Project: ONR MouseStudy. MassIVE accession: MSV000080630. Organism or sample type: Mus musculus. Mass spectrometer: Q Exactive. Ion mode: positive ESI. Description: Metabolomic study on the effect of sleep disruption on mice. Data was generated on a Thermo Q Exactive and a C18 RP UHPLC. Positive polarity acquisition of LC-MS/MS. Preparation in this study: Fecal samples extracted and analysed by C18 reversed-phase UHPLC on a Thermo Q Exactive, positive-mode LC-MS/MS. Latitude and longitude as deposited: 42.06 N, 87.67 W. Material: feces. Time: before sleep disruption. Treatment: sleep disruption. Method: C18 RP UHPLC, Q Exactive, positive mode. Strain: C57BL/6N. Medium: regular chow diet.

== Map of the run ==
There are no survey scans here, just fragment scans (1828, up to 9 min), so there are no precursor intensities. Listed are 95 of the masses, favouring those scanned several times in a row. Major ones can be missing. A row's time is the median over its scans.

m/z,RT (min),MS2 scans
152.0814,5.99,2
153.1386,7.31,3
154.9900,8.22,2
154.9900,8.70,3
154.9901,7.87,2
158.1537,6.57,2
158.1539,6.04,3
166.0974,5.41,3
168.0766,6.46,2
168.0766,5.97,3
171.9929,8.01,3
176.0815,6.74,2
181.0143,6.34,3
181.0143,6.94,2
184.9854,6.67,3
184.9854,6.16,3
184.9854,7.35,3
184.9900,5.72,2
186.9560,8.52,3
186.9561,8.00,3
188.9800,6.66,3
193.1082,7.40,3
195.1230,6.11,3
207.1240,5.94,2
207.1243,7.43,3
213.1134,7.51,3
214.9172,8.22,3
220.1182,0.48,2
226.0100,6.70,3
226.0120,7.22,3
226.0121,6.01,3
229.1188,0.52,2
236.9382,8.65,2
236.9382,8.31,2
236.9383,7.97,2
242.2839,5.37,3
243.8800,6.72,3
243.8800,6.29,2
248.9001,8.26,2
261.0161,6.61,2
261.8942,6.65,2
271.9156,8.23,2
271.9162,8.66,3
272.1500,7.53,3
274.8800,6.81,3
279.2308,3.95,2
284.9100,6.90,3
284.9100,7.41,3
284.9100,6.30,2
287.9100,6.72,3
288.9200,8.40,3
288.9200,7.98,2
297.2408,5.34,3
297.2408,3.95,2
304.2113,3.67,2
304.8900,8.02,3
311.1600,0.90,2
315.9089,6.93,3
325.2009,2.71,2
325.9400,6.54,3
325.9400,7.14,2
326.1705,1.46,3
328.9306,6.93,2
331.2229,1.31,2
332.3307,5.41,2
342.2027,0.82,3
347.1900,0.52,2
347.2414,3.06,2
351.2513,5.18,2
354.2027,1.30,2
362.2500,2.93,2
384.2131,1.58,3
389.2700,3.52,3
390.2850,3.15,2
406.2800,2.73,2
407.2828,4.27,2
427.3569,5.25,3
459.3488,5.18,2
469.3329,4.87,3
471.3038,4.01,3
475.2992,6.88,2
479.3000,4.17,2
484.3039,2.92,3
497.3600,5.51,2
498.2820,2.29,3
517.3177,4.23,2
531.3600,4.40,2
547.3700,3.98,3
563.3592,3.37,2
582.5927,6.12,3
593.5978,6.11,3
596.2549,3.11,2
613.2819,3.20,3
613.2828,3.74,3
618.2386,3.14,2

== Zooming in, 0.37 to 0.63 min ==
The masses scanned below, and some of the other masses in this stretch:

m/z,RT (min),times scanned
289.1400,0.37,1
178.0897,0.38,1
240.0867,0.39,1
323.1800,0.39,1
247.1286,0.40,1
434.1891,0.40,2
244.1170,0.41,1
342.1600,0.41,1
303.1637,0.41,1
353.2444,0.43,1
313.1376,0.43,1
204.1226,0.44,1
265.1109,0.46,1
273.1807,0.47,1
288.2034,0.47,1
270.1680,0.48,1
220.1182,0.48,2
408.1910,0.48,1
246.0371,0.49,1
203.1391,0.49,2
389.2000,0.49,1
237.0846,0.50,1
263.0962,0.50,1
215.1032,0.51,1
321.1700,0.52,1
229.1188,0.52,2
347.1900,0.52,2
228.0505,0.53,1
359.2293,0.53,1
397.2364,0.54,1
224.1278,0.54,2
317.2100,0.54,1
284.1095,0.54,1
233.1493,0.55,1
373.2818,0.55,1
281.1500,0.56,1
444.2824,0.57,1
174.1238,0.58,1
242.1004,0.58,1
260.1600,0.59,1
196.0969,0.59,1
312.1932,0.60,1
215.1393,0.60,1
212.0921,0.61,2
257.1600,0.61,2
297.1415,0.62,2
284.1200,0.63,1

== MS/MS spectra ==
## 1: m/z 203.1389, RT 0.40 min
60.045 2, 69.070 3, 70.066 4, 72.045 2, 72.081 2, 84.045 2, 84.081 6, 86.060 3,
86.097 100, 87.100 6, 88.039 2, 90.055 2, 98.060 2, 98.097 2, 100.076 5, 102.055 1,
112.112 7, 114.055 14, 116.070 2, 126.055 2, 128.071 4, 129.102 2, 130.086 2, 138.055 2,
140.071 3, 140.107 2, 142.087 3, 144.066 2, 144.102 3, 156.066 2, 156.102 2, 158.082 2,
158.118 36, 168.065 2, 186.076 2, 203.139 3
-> C9H19N2O3+; most likely C9H18N2O3 as [M+H]+. No structure assigned.
Annotated peaks: 203.139 = C9H19N2O3+ precursor; 158.118 = C8H16NO2+; 128.071 = C6H10NO2+; 114.055 = C5H8NO2+; 112.112 = C7H14N+; 100.076 = C5H10NO+; 86.097 = C5H12N+; 84.081 = C5H10N+
Candidates for C9H18N2O3 [M+H]+, with the chance of each: Leu-ala, CC(C)CC(N)C(=O)NC(C)C(=O)O (0.22); H-ile-ala-oh, CCC(C)C(N)C(=O)NC(C)C(=O)O (0.06); none of these (0.72)

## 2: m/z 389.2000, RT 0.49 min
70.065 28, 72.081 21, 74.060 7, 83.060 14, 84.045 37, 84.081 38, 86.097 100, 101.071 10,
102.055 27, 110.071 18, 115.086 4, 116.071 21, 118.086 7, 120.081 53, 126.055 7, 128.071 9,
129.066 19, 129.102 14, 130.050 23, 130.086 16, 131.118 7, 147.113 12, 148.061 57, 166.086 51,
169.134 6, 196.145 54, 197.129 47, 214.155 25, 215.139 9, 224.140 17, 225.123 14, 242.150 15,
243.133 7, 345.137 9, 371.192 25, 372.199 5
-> Tentatively Gln-Leu-Glu, CC(C)CC(NC(=O)C(N)CCC(N)=O)C(=O)NC(CCC(=O)O)C(=O)O or a related isomer (C16H28N4O7, [M+H]+). This scan alone may not settle the call.
Annotated peaks: 371.192 = C16H27N4O6+; 243.133 = C11H19N2O4+; 242.150 = C11H20N3O3+; 225.123 = C11H17N2O3+; 224.140 = C11H18N3O2+; 215.139 = C10H19N2O3+; 214.155 = C10H20N3O2+; 197.129 = C10H17N2O2+; 196.145 = C10H18N3O+; 169.134 = C9H17N2O+; 166.086 = C9H12NO2+; 148.061 = C5H10NO4+; 147.113 = C6H15N2O2+; 131.118 = C6H15N2O+; 130.086 = C6H12NO2+; 130.050 = C5H8NO3+; 129.102 = C6H13N2O+; 129.066 = C5H9N2O2+; 128.071 = C6H10NO2+; 126.055 = C6H8NO2+; 120.081 = C8H10N+; 118.086 = C5H12NO2+; 116.071 = C5H10NO2+; 115.086 = C5H11N2O+; 110.071 = C5H8N3+; 102.055 = C4H8NO2+; 101.071 = C4H9N2O+; 86.097 = C5H12N+; 84.081 = C5H10N+; 84.045 = C4H6NO+; 83.060 = C4H7N2+; 74.060 = C3H8NO+; 72.081 = C4H10N+; 70.065 = C4H8N+
Candidates for C16H28N4O7 [M+H]+, with the chance of each: Gln-Leu-Glu, CC(C)CC(NC(=O)C(N)CCC(N)=O)C(=O)NC(CCC(=O)O)C(=O)O (0.37); Gln-Ile-Glu, CCC(C)C(NC(=O)C(N)CCC(N)=O)C(=O)NC(CCC(=O)O)C(=O)O (0.04); none of these (0.59)

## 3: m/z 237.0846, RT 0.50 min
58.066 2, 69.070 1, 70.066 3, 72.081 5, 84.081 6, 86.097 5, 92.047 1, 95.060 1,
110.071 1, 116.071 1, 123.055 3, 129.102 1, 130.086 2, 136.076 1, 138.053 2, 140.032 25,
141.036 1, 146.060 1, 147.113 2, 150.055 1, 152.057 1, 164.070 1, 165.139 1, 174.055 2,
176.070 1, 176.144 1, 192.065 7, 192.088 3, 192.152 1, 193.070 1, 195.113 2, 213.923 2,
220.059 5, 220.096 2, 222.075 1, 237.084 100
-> C9H14N2NaO4+; most likely C9H14N2O4 as [M+Na]+. No structure assigned.
Annotated peaks: 237.084 = C9H14N2NaO4+ precursor; 220.059 = C9H11NNaO4+; 140.032 = C4H7NNaO3+; 138.053 = C5H9NNaO2+; 136.076 = C8H10NO+; 130.086 = C6H12NO2+; 129.102 = C6H13N2O+; 123.055 = C6H7N2O+; 116.071 = C5H10NO2+; 92.047 = C4H7NNa+; 86.097 = C5H12N+; 84.081 = C5H10N+; 72.081 = C4H10N+; 70.066 = C4H8N+; 58.066 = C3H8N+
Candidates for C9H14N2O4 [M+Na]+, with the chance of each: NC(=O)CCC(=O)N1CCCC1C(=O)O (in silico) (0.10); CC(NC=O)C(=O)N1CCCC1C(=O)O (in silico) (0.04); 1-(2-acetamidoacetyl)pyrrolidine-2-carboxylic acid, CC(=O)NCC(=O)N1CCCC1C(=O)O (0.04); none of these (0.82)

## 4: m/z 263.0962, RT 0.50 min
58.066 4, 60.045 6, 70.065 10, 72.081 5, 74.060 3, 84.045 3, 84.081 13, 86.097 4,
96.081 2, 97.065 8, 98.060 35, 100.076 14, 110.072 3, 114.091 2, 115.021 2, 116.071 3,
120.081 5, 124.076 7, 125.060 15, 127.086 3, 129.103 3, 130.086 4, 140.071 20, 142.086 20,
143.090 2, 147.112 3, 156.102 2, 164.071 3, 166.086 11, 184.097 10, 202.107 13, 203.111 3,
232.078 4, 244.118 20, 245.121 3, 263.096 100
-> Tentative composition C12H15N4OS+. This scan alone may not settle the call.

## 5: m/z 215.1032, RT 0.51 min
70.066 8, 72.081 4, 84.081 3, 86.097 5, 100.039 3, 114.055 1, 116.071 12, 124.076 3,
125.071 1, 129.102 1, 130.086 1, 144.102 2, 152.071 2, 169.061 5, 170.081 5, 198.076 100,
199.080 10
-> Elutes with scan 3, and the two masses fit one molecule, C9H14N2O4, as [M+Na]+ there and [M+H]+ here. The ion is then C9H15N2O4+.
Annotated peaks: 198.076 = C9H12NO4+; 170.081 = C8H12NO3+; 169.061 = C7H9N2O3+; 116.071 = C5H10NO2+; 86.097 = C5H12N+; 72.081 = C4H10N+; 70.066 = C4H8N+
Candidates for C9H14N2O4 [M+H]+, with the chance of each: NC(=O)CCC(=O)N1CCCC1C(=O)O (in silico) (0.22); none of these (0.78)

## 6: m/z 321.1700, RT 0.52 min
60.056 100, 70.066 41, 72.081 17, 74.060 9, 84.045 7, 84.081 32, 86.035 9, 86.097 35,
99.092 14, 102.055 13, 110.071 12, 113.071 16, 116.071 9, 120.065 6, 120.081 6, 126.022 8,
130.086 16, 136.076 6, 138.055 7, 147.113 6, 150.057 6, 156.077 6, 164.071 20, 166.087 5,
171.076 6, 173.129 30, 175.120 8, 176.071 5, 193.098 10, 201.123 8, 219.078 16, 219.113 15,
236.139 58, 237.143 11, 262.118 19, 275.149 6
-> Low-mass fragments fit 120.081 C8H10N+, 120.065 C4H10NO3+, 116.071 C5H10NO2+, 113.071 C5H9N2O+, 102.055 C4H8NO2+, 99.092 C5H11N2+, 86.097 C5H12N+, 84.081 C5H10N+, 84.045 C4H6NO+, 74.060 C3H8NO+, 72.081 C4H10N+, 70.066 C4H8N+.

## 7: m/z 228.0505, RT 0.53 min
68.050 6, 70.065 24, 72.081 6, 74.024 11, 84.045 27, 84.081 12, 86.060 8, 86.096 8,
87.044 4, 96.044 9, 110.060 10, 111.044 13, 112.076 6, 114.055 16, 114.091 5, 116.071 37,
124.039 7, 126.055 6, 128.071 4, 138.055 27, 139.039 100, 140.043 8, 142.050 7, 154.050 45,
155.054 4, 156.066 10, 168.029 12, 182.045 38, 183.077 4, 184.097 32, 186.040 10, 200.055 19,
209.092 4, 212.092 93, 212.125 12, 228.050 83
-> C9H10NO6+; most likely C9H9NO6 as [M+H]+. No structure assigned.
Annotated peaks: 228.050 = C9H10NO6+ precursor; 200.055 = C8H10NO5+; 186.040 = C7H8NO5+; 182.045 = C8H8NO4+; 168.029 = C7H6NO4+; 156.066 = C7H10NO3+; 154.050 = C7H8NO3+; 142.050 = C6H8NO3+; 139.039 = C7H7O3+; 138.055 = C7H8NO2+; 128.071 = C6H10NO2+; 126.055 = C6H8NO2+; 124.039 = C6H6NO2+; 114.055 = C5H8NO2+; 112.076 = C6H10NO+; 111.044 = C6H7O2+; 110.060 = C6H8NO+; 96.044 = C5H6NO+; 84.045 = C4H6NO+; 74.024 = C2H4NO2+; 68.050 = C4H6N+

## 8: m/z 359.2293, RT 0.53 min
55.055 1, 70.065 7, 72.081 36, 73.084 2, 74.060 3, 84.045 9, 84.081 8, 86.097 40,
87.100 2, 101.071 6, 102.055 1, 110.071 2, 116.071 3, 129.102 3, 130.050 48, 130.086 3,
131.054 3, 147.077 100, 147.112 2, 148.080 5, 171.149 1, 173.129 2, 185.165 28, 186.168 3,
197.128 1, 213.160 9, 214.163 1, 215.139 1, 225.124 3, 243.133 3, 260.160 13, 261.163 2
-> C16H31N4O5+; most likely C16H30N4O5 as [M+H]+. No structure assigned.
Annotated peaks: 260.160 = C11H22N3O4+; 213.160 = C11H21N2O2+; 185.165 = C10H21N2O+; 147.077 = C5H11N2O3+; 130.050 = C5H8NO3+; 101.071 = C4H9N2O+; 86.097 = C5H12N+; 84.081 = C5H10N+; 84.045 = C4H6NO+; 72.081 = C4H10N+; 70.065 = C4H8N+
Candidates for C16H30N4O5 [M+H]+, with the chance of each: Val-Leu-Gln, CC(C)CC(NC(=O)C(N)C(C)C)C(=O)NC(CCC(N)=O)C(=O)O (0.21); Val-Ile-Gln, CCC(C)C(NC(=O)C(N)C(C)C)C(=O)NC(CCC(N)=O)C(=O)O (0.12); none of these (0.67)

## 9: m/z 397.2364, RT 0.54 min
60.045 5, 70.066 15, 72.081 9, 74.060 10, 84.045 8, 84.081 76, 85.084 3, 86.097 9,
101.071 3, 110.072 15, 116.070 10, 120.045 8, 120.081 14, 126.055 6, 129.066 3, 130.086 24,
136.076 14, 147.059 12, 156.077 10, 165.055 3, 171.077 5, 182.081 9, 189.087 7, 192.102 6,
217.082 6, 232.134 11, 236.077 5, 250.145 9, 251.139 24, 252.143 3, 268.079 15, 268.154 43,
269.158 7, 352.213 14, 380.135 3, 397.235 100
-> Mass differences fit CH3NO to 352.213. Low-mass fragments fit 120.081 C8H10N+, 116.070 C5H10NO2+, 86.097 C5H12N+, 84.081 C5H10N+, 84.045 C4H6NO+, 74.060 C3H8NO+, 72.081 C4H10N+, 70.066 C4H8N+, 60.045 C2H6NO+.

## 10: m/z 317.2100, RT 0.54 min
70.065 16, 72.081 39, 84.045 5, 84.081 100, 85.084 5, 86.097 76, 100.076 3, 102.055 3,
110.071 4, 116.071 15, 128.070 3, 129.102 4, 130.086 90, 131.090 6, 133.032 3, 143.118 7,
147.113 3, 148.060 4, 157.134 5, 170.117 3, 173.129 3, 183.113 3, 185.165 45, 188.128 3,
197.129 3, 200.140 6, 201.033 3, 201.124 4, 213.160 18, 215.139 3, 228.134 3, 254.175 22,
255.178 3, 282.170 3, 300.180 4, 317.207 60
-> C15H29N2O5+; most likely C15H28N2O5 as [M+H]+. No structure assigned.
Annotated peaks: 317.207 = C15H29N2O5+ precursor; 254.175 = C14H24NO3+; 213.160 = C11H21N2O2+; 201.124 = C9H17N2O3+; 185.165 = C10H21N2O+; 157.134 = C8H17N2O+; 148.060 = C5H10NO4+; 143.118 = C7H15N2O+; 130.086 = C6H12NO2+; 116.071 = C5H10NO2+; 86.097 = C5H12N+; 84.081 = C5H10N+; 84.045 = C4H6NO+; 72.081 = C4H10N+; 70.065 = C4H8N+
Candidates for C15H28N2O5 [M+H]+, with the chance of each: 9-[[(5S)-5-amino-5-carboxypentyl]amino]-9-oxononanoic acid, NC(CCCCNC(=O)CCCCCCCC(=O)O)C(=O)O (0.07); 9-[[(1S)-5-amino-1-carboxypentyl]amino]-9-oxononanoic acid, NCCCCC(NC(=O)CCCCCCCC(=O)O)C(=O)O (in silico) (0.05); none of these (0.88)

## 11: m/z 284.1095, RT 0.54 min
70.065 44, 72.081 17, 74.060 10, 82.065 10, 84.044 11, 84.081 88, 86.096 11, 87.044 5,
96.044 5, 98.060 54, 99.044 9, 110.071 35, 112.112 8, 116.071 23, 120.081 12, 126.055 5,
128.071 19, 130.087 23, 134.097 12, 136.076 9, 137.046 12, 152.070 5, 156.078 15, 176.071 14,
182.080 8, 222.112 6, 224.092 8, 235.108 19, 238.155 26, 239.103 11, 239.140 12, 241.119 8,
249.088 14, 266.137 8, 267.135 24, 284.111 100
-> Low-mass fragments fit 134.097 C9H12N+, 120.081 C8H10N+, 116.071 C5H10NO2+, 112.112 C7H14N+, 87.044 C4H7O2+, 86.096 C5H12N+, 84.081 C5H10N+, 84.044 C4H6NO+, 82.065 C5H8N+, 74.060 C3H8NO+, 72.081 C4H10N+, 70.065 C4H8N+.

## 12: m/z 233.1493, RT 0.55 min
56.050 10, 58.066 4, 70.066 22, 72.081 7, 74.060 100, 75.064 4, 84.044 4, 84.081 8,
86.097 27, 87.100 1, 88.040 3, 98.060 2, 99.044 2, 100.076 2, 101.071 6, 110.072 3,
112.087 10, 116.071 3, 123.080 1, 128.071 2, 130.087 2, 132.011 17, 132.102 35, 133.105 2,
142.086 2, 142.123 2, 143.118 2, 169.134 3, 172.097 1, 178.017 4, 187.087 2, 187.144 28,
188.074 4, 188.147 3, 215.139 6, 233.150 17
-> C10H21N2O4+; most likely C10H20N2O4 as [M+H]+. No structure assigned. Class: Carboxylic acids and derivatives.
Annotated peaks: 233.150 = C10H21N2O4+ precursor; 215.139 = C10H19N2O3+; 187.144 = C9H19N2O2+; 132.102 = C6H14NO2+; 101.071 = C4H9N2O+; 86.097 = C5H12N+; 84.081 = C5H10N+; 84.044 = C4H6NO+; 74.060 = C3H8NO+; 72.081 = C4H10N+; 70.066 = C4H8N+; 56.050 = C3H6N+

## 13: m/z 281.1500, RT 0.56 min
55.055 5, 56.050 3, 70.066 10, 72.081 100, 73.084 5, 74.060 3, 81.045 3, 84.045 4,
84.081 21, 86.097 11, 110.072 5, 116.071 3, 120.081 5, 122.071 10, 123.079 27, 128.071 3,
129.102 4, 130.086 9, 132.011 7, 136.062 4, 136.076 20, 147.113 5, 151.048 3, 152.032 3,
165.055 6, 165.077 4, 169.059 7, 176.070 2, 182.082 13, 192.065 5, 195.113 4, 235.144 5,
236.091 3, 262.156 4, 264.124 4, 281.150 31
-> Likely Val-Tyr, CC(C)C(N)C(=O)NC(Cc1ccc(O)cc1)C(=O)O or a close isomer (C14H20N2O4, [M+H]+).
Annotated peaks: 281.150 = C14H21N2O4+ precursor; 264.124 = C14H18NO4+; 235.144 = C13H19N2O2+; 192.065 = C10H10NO3+; 182.082 = C9H12NO3+; 165.055 = C9H9O3+; 147.113 = C6H15N2O2+; 136.076 = C8H10NO+; 130.086 = C6H12NO2+; 123.079 = C8H11O+; 120.081 = C8H10N+; 86.097 = C5H12N+; 84.081 = C5H10N+; 72.081 = C4H10N+; 70.066 = C4H8N+; 55.055 = C4H7+

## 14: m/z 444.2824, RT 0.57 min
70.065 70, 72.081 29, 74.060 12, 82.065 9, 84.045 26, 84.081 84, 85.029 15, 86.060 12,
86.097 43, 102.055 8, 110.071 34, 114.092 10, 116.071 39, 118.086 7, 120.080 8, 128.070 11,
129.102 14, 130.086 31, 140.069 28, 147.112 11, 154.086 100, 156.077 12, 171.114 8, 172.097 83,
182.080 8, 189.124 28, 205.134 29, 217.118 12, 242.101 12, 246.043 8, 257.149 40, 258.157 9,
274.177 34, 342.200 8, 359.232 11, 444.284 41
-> Low-mass fragments fit 147.112 C6H15N2O2+, 120.080 C8H10N+, 118.086 C5H12NO2+, 116.071 C5H10NO2+, 102.055 C4H8NO2+, 86.097 C5H12N+, 86.060 C4H8NO+, 85.029 C4H5O2+, 84.081 C5H10N+, 84.045 C4H6NO+, 82.065 C5H8N+, 74.060 C3H8NO+, 72.081 C4H10N+, 70.065 C4H8N+.

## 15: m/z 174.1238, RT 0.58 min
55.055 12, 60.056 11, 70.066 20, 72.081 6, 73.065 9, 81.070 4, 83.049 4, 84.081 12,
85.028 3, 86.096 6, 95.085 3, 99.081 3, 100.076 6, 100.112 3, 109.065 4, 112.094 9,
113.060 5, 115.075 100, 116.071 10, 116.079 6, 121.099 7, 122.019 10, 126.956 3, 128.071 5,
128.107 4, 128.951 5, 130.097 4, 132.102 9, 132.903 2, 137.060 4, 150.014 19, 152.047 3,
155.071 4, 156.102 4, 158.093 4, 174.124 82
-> C7H16N3O2+; most likely C7H15N3O2 as [M+H]+. No structure assigned.
Annotated peaks: 174.124 = C7H16N3O2+ precursor; 158.093 = C6H12N3O2+; 132.102 = C6H14NO2+; 128.071 = C6H10NO2+; 116.071 = C5H10NO2+; 115.075 = C6H11O2+; 113.060 = C6H9O2+; 100.076 = C5H10NO+; 86.096 = C5H12N+; 84.081 = C5H10N+; 73.065 = C4H9O+; 72.081 = C4H10N+; 70.066 = C4H8N+; 55.055 = C4H7+

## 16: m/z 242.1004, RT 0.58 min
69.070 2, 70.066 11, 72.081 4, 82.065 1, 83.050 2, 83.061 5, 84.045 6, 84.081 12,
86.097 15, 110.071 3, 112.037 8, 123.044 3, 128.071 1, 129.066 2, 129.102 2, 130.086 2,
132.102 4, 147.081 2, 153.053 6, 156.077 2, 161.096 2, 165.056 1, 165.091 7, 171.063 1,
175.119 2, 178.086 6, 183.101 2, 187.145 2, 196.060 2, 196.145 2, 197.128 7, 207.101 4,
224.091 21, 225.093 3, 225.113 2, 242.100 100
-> Tentatively pantothenic acid, CC(C)(CO)C(O)C(=O)NCCC(=O)O (C9H17NO5, [M+Na]+). This scan alone may not settle the call.
Annotated peaks: 242.100 = C9H17NNaO5+ precursor; 224.091 = C9H15NNaO4+; 171.063 = C6H12NaO4+; 165.056 = C9H9O3+; 153.053 = C6H10NaO3+; 132.102 = C6H14NO2+; 130.086 = C6H12NO2+; 128.071 = C6H10NO2+; 123.044 = C7H7O2+; 112.037 = C3H7NNaO2+; 86.097 = C5H12N+; 84.081 = C5H10N+; 84.045 = C4H6NO+; 83.050 = C5H7O+; 82.065 = C5H8N+; 72.081 = C4H10N+; 70.066 = C4H8N+; 69.070 = C5H9+
Candidates for C9H17NO5 [M+Na]+, with the chance of each: pantothenic acid, CC(C)(CO)C(O)C(=O)NCCC(=O)O (0.61); none of these (0.39)

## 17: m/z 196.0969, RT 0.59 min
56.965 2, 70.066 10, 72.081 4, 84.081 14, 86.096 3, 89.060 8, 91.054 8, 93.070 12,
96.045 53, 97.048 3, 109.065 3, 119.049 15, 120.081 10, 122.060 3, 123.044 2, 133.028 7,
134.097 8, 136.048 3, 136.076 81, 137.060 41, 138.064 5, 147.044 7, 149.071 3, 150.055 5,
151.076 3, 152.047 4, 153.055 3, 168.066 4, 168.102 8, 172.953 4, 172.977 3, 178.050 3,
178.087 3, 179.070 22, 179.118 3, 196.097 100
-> Composition C10H14NO3+; not identified further. This scan alone may not settle the call.
Annotated peaks: 196.097 = C10H14NO3+ precursor; 179.070 = C10H11O3+; 168.102 = C9H14NO2+; 168.066 = C8H10NO3+; 153.055 = C8H9O3+; 150.055 = C8H8NO2+; 147.044 = C9H7O2+; 137.060 = C8H9O2+; 136.076 = C8H10NO+; 134.097 = C9H12N+; 133.028 = C8H5O2+; 120.081 = C8H10N+; 119.049 = C8H7O+; 96.045 = C5H6NO+; 93.070 = C7H9+; 91.054 = C7H7+; 89.060 = C4H9O2+; 84.081 = C5H10N+; 72.081 = C4H10N+; 70.066 = C4H8N+

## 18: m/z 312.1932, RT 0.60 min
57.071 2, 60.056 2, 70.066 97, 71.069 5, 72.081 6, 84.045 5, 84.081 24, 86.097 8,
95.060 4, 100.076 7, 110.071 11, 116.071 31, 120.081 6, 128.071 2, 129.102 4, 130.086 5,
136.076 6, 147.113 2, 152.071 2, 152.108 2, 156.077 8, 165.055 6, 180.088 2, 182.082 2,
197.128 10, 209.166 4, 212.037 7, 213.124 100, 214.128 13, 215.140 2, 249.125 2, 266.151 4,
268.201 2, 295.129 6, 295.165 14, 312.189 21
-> C15H26N3O4+; most likely C15H25N3O4 as [M+H]+. No structure assigned.
Annotated peaks: 312.189 = C15H26N3O4+ precursor; 295.165 = C15H23N2O4+; 213.124 = C10H17N2O3+; 209.166 = C12H21N2O+; 197.128 = C10H17N2O2+; 165.055 = C9H9O3+; 156.077 = C6H10N3O2+; 136.076 = C8H10NO+; 130.086 = C6H12NO2+; 129.102 = C6H13N2O+; 120.081 = C8H10N+; 116.071 = C5H10NO2+; 110.071 = C5H8N3+; 100.076 = C5H10NO+; 95.060 = C5H7N2+; 86.097 = C5H12N+; 84.081 = C5H10N+; 84.045 = C4H6NO+; 72.081 = C4H10N+; 70.066 = C4H8N+
Candidates for C15H25N3O4 [M+H]+, with the chance of each: NCCCCC(=O)N1CCCC1C(=O)N1CCCC1C(=O)O (in silico) (0.16); Val-pro-pro, CC(C)C(N)C(=O)N1CCCC1C(=O)N1CCCC1C(=O)O (0.08); none of these (0.76)

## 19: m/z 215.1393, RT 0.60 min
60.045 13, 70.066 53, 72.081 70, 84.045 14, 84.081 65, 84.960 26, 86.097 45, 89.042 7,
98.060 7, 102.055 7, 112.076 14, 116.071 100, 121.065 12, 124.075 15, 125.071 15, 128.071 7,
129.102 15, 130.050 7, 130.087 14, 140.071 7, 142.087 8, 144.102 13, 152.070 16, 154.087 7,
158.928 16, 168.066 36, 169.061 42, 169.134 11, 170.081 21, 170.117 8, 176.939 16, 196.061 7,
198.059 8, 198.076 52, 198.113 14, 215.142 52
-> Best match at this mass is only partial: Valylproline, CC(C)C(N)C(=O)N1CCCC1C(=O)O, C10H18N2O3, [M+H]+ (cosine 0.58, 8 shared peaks). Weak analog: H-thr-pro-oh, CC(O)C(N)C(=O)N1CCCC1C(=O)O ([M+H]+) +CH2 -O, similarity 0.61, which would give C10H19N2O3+. Ranked ion formulas (unconfirmed): C10H19N2O3+, score 0.86. Top candidate: [M+H]+ of C10H18N2O3. Assuming C10H19N2O3+: assigned product ions: 198.113 C10H16NO3+, 170.117 C9H16NO2+, 170.081 C8H12NO3+, 169.134 C9H17N2O+, 154.087 C8H12NO2+, 152.070 C8H10NO2+, 144.102 C7H14NO2+, 142.087 C7H12NO2+, 140.071 C7H10NO2+, 130.087 C6H12NO2+, 130.050 C5H8NO3+, 129.102 C6H13N2O+, 128.071 C6H10NO2+, 125.071 C6H9N2O+, 124.075 C7H10NO+, 121.065 C8H9O+, 116.071 C5H10NO2+, 112.076 C6H10NO+, 102.055 C4H8NO2+, 98.060 C5H8NO+, 86.097 C5H12N+, 84.081 C5H10N+, 84.045 C4H6NO+, 72.081 C4H10N+, 70.066 C4H8N+, 60.045 C2H6NO+. Mass differences fit NH3 to 198.113, C2H7N to 170.081, C3H9NO2 to 124.075, C5H7NO3 to 86.097.

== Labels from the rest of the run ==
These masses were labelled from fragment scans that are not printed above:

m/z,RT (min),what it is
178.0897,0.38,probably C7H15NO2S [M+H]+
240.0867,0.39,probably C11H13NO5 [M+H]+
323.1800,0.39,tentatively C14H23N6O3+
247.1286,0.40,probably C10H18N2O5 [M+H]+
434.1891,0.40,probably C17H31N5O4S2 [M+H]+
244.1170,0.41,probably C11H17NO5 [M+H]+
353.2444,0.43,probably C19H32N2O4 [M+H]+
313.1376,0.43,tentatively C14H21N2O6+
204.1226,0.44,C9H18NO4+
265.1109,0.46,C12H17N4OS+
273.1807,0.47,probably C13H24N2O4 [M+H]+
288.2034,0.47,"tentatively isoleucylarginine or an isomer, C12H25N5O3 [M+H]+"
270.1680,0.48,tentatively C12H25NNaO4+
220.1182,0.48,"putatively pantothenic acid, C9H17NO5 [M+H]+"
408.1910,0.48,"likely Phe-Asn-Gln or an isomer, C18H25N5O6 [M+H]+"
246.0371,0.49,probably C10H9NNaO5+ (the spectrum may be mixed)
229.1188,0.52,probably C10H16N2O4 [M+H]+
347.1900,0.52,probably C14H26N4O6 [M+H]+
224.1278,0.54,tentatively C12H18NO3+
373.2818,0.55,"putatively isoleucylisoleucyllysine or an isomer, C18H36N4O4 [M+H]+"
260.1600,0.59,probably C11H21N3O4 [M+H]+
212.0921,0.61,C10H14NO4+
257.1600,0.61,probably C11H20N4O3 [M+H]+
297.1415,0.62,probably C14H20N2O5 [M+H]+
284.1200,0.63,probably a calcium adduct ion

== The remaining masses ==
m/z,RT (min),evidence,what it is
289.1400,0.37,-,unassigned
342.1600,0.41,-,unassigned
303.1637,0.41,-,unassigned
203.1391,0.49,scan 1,probably C9H18N2O3 [M+H]+
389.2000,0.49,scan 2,"tentatively Gln-Leu-Glu or an isomer, C16H28N4O7 [M+H]+"
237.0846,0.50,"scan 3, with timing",probably [M+Na]+ of the molecule that gives 215.1032 (C9H14N2O4)
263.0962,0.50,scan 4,tentatively C12H15N4OS+
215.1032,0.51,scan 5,probably C9H14N2O4 [M+H]+
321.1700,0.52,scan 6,unassigned
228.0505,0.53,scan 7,probably C9H9NO6 [M+H]+
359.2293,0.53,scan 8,probably C16H30N4O5 [M+H]+
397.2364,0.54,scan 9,unassigned
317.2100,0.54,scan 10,probably C15H28N2O5 [M+H]+
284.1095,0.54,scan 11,unassigned
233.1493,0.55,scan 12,probably C10H20N2O4 [M+H]+
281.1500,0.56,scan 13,"likely Val-Tyr or an isomer, C14H20N2O4 [M+H]+"
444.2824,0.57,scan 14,unassigned
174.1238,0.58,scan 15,probably C7H15N3O2 [M+H]+
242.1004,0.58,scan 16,"tentatively pantothenic acid, C9H17NO5 [M+Na]+"
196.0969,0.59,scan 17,probably C10H14NO3+
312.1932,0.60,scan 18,probably C15H25N3O4 [M+H]+
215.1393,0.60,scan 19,unassigned

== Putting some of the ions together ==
- At 0.51 min, 2 masses probably come from one molecule, C9H14N2O4: 215.1032 [M+H]+ and 237.0846 [M+Na]+.